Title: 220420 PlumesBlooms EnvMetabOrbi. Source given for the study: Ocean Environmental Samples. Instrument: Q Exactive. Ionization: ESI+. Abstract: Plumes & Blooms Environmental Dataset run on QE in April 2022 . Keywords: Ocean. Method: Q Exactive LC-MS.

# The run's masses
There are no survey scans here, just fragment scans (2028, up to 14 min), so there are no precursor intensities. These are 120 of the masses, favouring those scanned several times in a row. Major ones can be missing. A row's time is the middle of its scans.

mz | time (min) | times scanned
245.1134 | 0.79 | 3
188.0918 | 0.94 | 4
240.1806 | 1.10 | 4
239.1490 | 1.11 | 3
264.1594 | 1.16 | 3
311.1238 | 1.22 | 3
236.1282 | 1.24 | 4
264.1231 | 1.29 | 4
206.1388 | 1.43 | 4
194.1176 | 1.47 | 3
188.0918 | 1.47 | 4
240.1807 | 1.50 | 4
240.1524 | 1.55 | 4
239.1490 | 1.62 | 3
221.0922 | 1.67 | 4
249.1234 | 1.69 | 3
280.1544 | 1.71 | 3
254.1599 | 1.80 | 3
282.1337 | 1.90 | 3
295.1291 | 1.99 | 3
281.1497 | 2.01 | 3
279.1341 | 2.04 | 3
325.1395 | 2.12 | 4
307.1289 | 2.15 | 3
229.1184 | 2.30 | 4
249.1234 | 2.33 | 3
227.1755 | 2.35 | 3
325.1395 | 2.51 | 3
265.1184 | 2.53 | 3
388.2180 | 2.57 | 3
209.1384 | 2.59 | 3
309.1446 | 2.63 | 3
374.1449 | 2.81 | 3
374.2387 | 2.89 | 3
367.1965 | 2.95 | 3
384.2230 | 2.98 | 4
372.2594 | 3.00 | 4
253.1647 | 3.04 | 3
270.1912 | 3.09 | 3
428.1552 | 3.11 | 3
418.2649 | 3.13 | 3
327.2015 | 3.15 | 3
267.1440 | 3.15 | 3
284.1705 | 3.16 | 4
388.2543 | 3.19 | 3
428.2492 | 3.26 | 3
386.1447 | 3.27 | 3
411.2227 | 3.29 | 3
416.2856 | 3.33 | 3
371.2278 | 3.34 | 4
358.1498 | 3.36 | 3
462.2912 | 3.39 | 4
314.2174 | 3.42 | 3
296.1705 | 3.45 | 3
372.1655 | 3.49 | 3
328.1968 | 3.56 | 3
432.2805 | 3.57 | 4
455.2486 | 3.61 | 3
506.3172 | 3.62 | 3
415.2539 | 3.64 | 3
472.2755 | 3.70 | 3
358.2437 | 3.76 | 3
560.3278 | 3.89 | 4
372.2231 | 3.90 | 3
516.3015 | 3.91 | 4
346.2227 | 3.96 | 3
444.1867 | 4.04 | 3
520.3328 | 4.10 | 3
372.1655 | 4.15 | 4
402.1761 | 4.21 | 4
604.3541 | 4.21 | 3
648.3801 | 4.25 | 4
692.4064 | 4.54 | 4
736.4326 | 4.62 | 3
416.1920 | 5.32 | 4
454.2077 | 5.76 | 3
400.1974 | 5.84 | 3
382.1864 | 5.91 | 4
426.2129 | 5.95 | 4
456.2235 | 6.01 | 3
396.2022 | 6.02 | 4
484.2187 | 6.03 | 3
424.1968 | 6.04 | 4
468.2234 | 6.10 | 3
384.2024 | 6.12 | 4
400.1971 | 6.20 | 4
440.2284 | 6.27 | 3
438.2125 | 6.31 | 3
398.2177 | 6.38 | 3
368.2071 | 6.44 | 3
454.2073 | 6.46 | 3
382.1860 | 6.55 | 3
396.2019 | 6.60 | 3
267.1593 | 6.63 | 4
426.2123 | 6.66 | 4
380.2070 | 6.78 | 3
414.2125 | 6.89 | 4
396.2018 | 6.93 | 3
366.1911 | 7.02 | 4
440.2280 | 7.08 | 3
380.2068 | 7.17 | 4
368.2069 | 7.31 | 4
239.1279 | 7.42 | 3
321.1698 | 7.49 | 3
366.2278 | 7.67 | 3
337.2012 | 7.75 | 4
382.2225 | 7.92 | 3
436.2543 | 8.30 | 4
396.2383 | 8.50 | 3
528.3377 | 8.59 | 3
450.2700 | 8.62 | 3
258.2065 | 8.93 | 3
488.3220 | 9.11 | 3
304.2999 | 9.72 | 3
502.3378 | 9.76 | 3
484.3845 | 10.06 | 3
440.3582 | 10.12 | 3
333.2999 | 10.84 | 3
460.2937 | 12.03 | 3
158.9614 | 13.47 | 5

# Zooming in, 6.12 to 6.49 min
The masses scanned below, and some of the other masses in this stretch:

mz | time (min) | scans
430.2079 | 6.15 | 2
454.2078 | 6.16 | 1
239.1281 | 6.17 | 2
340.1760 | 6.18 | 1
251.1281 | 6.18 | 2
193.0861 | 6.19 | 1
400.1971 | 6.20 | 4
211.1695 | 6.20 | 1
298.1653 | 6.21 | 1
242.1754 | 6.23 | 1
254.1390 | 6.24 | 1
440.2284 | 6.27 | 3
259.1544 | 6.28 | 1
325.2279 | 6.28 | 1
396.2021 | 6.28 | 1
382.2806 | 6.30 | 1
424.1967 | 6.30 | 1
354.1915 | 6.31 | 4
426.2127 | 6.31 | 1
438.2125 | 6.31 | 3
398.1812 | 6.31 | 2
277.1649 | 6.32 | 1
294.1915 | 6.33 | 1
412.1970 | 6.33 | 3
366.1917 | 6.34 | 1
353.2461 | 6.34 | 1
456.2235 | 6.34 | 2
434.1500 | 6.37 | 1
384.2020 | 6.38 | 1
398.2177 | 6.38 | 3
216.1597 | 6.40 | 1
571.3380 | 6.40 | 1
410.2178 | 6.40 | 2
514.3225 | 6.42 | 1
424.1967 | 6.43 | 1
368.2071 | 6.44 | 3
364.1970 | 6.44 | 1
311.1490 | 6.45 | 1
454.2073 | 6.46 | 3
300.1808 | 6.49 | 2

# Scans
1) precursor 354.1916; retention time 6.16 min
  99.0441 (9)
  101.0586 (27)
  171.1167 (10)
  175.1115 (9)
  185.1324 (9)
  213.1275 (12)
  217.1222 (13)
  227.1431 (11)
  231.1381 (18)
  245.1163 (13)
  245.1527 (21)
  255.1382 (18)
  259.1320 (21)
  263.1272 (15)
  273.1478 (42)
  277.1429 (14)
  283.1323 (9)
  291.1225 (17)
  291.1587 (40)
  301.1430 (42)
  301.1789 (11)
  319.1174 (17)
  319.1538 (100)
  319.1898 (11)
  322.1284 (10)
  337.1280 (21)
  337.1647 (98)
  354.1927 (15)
Likely formula C18H24O6 ([M+NH4]+, ion C18H28NO6+).

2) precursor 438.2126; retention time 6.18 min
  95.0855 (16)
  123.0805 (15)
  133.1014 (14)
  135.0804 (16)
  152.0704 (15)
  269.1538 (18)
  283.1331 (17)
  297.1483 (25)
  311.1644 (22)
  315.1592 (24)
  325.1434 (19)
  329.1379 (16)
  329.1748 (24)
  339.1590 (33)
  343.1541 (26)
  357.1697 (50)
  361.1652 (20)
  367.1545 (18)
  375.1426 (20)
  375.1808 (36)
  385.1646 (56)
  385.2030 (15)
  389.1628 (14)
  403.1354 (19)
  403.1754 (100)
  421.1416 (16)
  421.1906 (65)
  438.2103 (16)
Peaks explained: 403.1754 C22H27O7+, 385.1646 C22H25O6+, 375.1808 C21H27O6+, 357.1697 C21H25O5+, 343.1541 C20H23O5+, 339.1590 C21H23O4+. Likely formula C22H28O8 ([M+NH4]+, ion C22H32NO8+).

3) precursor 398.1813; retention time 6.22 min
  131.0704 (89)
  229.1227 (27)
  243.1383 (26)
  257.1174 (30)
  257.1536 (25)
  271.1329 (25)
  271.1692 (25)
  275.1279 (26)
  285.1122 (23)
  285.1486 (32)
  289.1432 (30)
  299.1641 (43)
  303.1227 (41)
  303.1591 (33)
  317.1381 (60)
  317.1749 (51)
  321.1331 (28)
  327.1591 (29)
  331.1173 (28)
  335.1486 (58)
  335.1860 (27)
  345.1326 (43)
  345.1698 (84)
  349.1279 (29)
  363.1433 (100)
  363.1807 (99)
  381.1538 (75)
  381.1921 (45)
Assigned product ions: 381.1538 C19H25O8+, 363.1433 C19H23O7+, 345.1326 C19H21O6+, 335.1486 C18H23O6+, 317.1381 C18H21O5+, 131.0704 C6H11O3+. Likely formula C19H24O8 ([M+NH4]+, ion C19H28NO8+).

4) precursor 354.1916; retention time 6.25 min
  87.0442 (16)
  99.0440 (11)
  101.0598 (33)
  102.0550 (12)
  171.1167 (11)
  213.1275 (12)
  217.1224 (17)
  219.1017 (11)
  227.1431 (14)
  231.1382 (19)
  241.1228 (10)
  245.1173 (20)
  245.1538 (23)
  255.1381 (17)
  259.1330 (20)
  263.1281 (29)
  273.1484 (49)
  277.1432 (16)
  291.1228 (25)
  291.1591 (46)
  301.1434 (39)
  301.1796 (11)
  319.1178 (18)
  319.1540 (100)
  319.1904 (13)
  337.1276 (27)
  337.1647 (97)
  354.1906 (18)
The ion is C18H28NO6+.

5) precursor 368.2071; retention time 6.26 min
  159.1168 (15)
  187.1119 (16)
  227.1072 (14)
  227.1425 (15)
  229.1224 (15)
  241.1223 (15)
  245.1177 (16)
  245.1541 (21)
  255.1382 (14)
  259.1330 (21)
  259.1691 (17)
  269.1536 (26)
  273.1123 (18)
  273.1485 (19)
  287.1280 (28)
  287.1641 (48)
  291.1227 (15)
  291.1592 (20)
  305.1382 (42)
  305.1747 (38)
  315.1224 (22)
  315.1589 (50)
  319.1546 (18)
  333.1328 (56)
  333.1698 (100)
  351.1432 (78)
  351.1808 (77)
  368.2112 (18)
Fragment formulas: 351.1808 C19H27O6+, 333.1698 C19H25O5+, 315.1589 C19H23O4+, 305.1747 C18H25O4+, 305.1382 C17H21O5+, 287.1641 C18H23O3+. Likely formula C19H26O6 ([M+NH4]+, ion C19H30NO6+).

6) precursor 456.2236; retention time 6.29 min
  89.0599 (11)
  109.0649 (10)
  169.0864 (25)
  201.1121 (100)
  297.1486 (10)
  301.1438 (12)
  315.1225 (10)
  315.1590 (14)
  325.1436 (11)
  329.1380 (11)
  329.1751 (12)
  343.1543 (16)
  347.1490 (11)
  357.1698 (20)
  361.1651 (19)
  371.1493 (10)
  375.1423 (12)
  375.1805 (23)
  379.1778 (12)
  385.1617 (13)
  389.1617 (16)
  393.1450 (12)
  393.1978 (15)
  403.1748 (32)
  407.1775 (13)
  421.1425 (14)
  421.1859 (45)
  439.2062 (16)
Likely formula C22H30O9 ([M+NH4]+, ion C22H34NO9+).

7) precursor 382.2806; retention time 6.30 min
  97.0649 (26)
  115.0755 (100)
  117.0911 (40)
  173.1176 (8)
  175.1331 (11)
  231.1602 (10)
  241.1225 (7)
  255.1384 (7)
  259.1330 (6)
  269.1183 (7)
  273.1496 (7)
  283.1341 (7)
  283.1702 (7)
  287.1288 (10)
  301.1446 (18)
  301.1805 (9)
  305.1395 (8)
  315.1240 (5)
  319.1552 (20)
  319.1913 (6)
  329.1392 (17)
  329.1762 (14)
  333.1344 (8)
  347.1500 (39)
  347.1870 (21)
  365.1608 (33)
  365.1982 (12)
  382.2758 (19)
Assigned product ions: 117.0911 C6H13O2+, 115.0755 C6H11O2+. Likely formula C18H36O7 ([M+NH4]+, ion C18H40NO7+).

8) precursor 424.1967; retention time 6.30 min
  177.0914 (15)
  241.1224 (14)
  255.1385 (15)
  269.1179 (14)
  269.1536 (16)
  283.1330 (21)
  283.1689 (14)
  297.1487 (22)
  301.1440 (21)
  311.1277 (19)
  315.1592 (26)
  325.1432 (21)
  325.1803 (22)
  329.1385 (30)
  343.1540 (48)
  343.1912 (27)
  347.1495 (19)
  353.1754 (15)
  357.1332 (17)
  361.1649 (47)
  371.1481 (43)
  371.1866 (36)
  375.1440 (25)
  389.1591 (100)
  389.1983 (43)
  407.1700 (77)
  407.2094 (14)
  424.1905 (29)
Assigned ions: 407.1700 C21H27O8+, 389.1591 C21H25O7+. Likely formula C21H26O8 ([M+NH4]+, ion C21H30NO8+).

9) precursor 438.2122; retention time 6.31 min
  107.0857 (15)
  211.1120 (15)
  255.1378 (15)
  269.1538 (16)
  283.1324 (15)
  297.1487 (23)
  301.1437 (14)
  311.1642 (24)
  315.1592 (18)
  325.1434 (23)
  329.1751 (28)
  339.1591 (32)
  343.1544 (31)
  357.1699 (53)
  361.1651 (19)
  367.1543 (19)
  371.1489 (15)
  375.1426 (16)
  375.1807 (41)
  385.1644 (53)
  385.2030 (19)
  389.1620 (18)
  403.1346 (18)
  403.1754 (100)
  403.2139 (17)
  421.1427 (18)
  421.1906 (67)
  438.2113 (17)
Likely formula C22H28O8 ([M+NH4]+, ion C22H32NO8+).

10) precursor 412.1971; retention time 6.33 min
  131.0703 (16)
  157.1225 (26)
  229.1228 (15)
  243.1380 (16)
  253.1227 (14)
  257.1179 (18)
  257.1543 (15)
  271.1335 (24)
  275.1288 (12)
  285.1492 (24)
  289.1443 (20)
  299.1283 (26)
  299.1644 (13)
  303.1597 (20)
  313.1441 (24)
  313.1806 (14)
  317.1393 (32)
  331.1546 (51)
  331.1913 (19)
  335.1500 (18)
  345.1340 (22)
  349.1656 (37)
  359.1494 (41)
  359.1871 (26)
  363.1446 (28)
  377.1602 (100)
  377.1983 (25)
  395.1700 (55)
Likely formula C20H26O8 ([M+NH4]+, ion C20H30NO8+).

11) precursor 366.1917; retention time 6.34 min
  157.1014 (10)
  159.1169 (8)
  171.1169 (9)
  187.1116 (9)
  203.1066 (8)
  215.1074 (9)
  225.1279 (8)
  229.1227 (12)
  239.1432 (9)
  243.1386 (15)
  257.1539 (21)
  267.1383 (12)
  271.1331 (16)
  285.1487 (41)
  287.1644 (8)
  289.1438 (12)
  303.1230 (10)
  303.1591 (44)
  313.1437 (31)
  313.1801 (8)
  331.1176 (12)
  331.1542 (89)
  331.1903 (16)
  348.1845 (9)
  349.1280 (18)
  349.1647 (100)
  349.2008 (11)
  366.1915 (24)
Fragments: 349.1647 C19H25O6+, 331.1542 C19H23O5+, 313.1437 C19H21O4+, 303.1591 C18H23O4+, 285.1487 C18H21O3+, 257.1539 C17H21O2+. The ion is C19H28NO6+.

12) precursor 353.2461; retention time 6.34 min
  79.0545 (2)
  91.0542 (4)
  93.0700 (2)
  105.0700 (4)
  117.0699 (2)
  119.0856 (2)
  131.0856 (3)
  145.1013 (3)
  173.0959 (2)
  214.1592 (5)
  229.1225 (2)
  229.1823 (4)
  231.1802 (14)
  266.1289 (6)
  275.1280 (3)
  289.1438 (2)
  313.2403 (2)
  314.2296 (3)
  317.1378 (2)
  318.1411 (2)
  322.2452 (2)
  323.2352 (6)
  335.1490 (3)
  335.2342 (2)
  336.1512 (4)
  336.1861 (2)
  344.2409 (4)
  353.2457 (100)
Precursor loses CH2O to 323.2352. Small ions: 145.1013 C11H13+, 131.0856 C10H11+, 105.0700 C8H9+, 91.0542 C7H7+, 79.0545 C6H7+.

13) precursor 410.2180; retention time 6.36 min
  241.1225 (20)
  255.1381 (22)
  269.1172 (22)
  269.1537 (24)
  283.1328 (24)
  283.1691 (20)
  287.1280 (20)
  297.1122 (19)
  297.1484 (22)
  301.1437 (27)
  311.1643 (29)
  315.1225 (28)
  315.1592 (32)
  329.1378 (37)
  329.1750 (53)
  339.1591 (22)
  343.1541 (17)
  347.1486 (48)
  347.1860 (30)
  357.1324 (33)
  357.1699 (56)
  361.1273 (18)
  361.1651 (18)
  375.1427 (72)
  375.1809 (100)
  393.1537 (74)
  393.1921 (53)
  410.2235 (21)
Fragment formulas: 393.1921 C21H29O7+, 375.1809 C21H27O6+, 357.1699 C21H25O5+, 329.1750 C20H25O4+. Likely formula C21H28O7 ([M+NH4]+, ion C21H32NO7+).

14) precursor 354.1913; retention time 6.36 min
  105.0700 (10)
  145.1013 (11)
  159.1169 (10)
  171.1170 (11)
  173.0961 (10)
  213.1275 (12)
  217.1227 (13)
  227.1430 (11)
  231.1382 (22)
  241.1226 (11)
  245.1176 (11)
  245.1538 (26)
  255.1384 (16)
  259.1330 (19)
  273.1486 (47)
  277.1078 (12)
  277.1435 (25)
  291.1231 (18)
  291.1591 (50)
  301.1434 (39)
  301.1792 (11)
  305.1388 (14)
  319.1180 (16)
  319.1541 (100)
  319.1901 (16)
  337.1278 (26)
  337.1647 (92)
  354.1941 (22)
Fragment formulas: 337.1647 C18H25O6+, 319.1541 C18H23O5+, 301.1434 C18H21O4+, 291.1591 C17H23O4+, 273.1486 C17H21O3+, 245.1538 C16H21O2+. Likely formula C18H24O6 ([M+NH4]+, ion C18H28NO6+).

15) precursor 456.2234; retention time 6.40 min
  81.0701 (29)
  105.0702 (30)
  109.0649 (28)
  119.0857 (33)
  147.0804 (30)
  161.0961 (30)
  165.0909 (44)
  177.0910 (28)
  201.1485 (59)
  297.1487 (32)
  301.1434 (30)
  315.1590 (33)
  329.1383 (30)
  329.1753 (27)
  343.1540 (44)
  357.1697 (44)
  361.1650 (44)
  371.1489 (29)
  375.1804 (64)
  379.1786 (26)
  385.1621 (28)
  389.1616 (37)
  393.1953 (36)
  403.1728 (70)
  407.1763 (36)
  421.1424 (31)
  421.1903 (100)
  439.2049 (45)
Fragment formulas: 375.1804 C21H27O6+, 357.1697 C21H25O5+, 201.1485 C11H21O3+, 165.0909 C10H13O2+. Likely formula C22H30O9 ([M+NH4]+, ion C22H34NO9+).

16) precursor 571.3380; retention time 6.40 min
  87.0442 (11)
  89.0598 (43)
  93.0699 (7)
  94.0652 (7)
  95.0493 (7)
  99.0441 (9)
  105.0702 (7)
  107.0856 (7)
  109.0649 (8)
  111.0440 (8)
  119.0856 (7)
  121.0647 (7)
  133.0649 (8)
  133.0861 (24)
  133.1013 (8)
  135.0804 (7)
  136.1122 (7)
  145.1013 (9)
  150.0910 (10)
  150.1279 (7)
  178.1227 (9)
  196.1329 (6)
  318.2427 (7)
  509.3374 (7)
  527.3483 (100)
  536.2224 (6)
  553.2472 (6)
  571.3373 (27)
Precursor loses CO2 to 527.3483. Ion formula probably C32H47N2O7+.

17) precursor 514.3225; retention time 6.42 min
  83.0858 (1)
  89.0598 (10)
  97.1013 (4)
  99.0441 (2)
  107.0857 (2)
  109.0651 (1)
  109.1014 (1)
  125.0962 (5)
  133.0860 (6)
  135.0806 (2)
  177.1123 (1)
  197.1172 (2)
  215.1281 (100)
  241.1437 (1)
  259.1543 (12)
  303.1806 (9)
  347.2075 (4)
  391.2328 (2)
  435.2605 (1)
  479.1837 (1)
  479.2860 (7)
Fragment formulas: 259.1543 C13H23O5+, 215.1281 C11H19O4+. Likely formula C23H44O11 ([M+NH4]+, ion C23H48NO11+).
Chance of each structure for C23H44O11 [M+NH4]+: 0.15 O=C(O)CCCCCCCC(=O)OCCOCCOCCOCCOCCOCCOCCO (in silico) | 0.07 O=C(CCCCCCCC(=O)OCCOCCOCCOCCO)OCCOCCOCCO (in silico) | 0.78 other

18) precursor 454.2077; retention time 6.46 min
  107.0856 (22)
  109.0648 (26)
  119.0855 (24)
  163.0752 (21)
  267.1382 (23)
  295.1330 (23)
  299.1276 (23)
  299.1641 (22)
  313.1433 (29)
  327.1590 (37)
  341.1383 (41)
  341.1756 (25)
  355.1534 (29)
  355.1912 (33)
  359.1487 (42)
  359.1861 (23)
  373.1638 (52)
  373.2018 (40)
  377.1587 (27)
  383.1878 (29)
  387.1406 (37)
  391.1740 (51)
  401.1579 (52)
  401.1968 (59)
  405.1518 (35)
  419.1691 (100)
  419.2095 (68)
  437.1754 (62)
Fragment formulas: 359.1487 C20H23O6+, 341.1383 C20H21O5+, 327.1590 C20H23O4+. Likely formula C22H28O9 ([M+NH4]+, ion C22H32NO9+).

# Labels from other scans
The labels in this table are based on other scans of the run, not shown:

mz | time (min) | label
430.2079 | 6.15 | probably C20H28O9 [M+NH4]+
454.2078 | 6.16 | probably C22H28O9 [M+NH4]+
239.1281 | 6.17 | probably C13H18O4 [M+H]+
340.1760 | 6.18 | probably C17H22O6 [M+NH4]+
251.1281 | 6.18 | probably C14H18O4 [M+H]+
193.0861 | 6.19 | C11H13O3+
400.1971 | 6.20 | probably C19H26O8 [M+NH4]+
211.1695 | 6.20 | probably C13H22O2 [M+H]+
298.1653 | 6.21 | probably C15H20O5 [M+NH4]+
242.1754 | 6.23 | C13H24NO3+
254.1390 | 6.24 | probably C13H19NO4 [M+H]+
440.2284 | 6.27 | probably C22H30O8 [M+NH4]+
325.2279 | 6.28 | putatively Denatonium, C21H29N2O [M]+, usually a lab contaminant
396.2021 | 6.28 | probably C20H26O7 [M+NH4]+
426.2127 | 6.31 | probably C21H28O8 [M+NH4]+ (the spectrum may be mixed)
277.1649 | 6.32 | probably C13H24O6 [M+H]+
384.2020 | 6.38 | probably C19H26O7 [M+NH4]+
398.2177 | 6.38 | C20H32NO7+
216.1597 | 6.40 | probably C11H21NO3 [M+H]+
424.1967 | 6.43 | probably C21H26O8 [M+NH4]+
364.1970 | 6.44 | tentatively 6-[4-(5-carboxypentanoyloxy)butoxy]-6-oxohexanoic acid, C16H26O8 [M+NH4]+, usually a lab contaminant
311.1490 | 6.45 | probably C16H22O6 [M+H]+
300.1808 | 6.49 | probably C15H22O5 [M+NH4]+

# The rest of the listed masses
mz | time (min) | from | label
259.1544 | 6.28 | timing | probably [M+H-H2O]+ of the molecule that gives 277.1649 (C13H24O6)
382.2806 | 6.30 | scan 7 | probably C18H36O7 [M+NH4]+
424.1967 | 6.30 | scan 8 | probably C21H26O8 [M+NH4]+
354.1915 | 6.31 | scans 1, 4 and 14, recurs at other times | probably C18H24O6 [M+NH4]+ (perhaps background, or a peak's tail)
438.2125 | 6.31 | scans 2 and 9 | probably C22H28O8 [M+NH4]+
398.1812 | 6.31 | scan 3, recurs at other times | probably C19H24O8 [M+NH4]+ (perhaps background, or a peak's tail)
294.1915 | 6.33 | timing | probably [M+NH4]+ of the molecule that gives 277.1649 (C13H24O6)
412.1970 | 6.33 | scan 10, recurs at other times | probably C20H26O8 [M+NH4]+ (perhaps background, or a peak's tail)
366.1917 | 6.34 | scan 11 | C19H28NO6+
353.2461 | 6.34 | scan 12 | unlabelled
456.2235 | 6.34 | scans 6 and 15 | probably C22H30O9 [M+NH4]+
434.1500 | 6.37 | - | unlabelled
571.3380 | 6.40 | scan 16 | tentatively C32H47N2O7+
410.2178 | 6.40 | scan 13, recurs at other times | probably C21H28O7 [M+NH4]+ (perhaps background, or a peak's tail)
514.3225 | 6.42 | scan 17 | probably C23H44O11 [M+NH4]+
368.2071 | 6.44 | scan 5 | probably C19H26O6 [M+NH4]+
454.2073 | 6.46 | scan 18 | probably C22H28O9 [M+NH4]+

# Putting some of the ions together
- At 6.32 min, 3 masses probably come from one molecule, C13H24O6: 277.1649 [M+H]+, 294.1915 [M+NH4]+ and 259.1544 [M+H-H2O]+.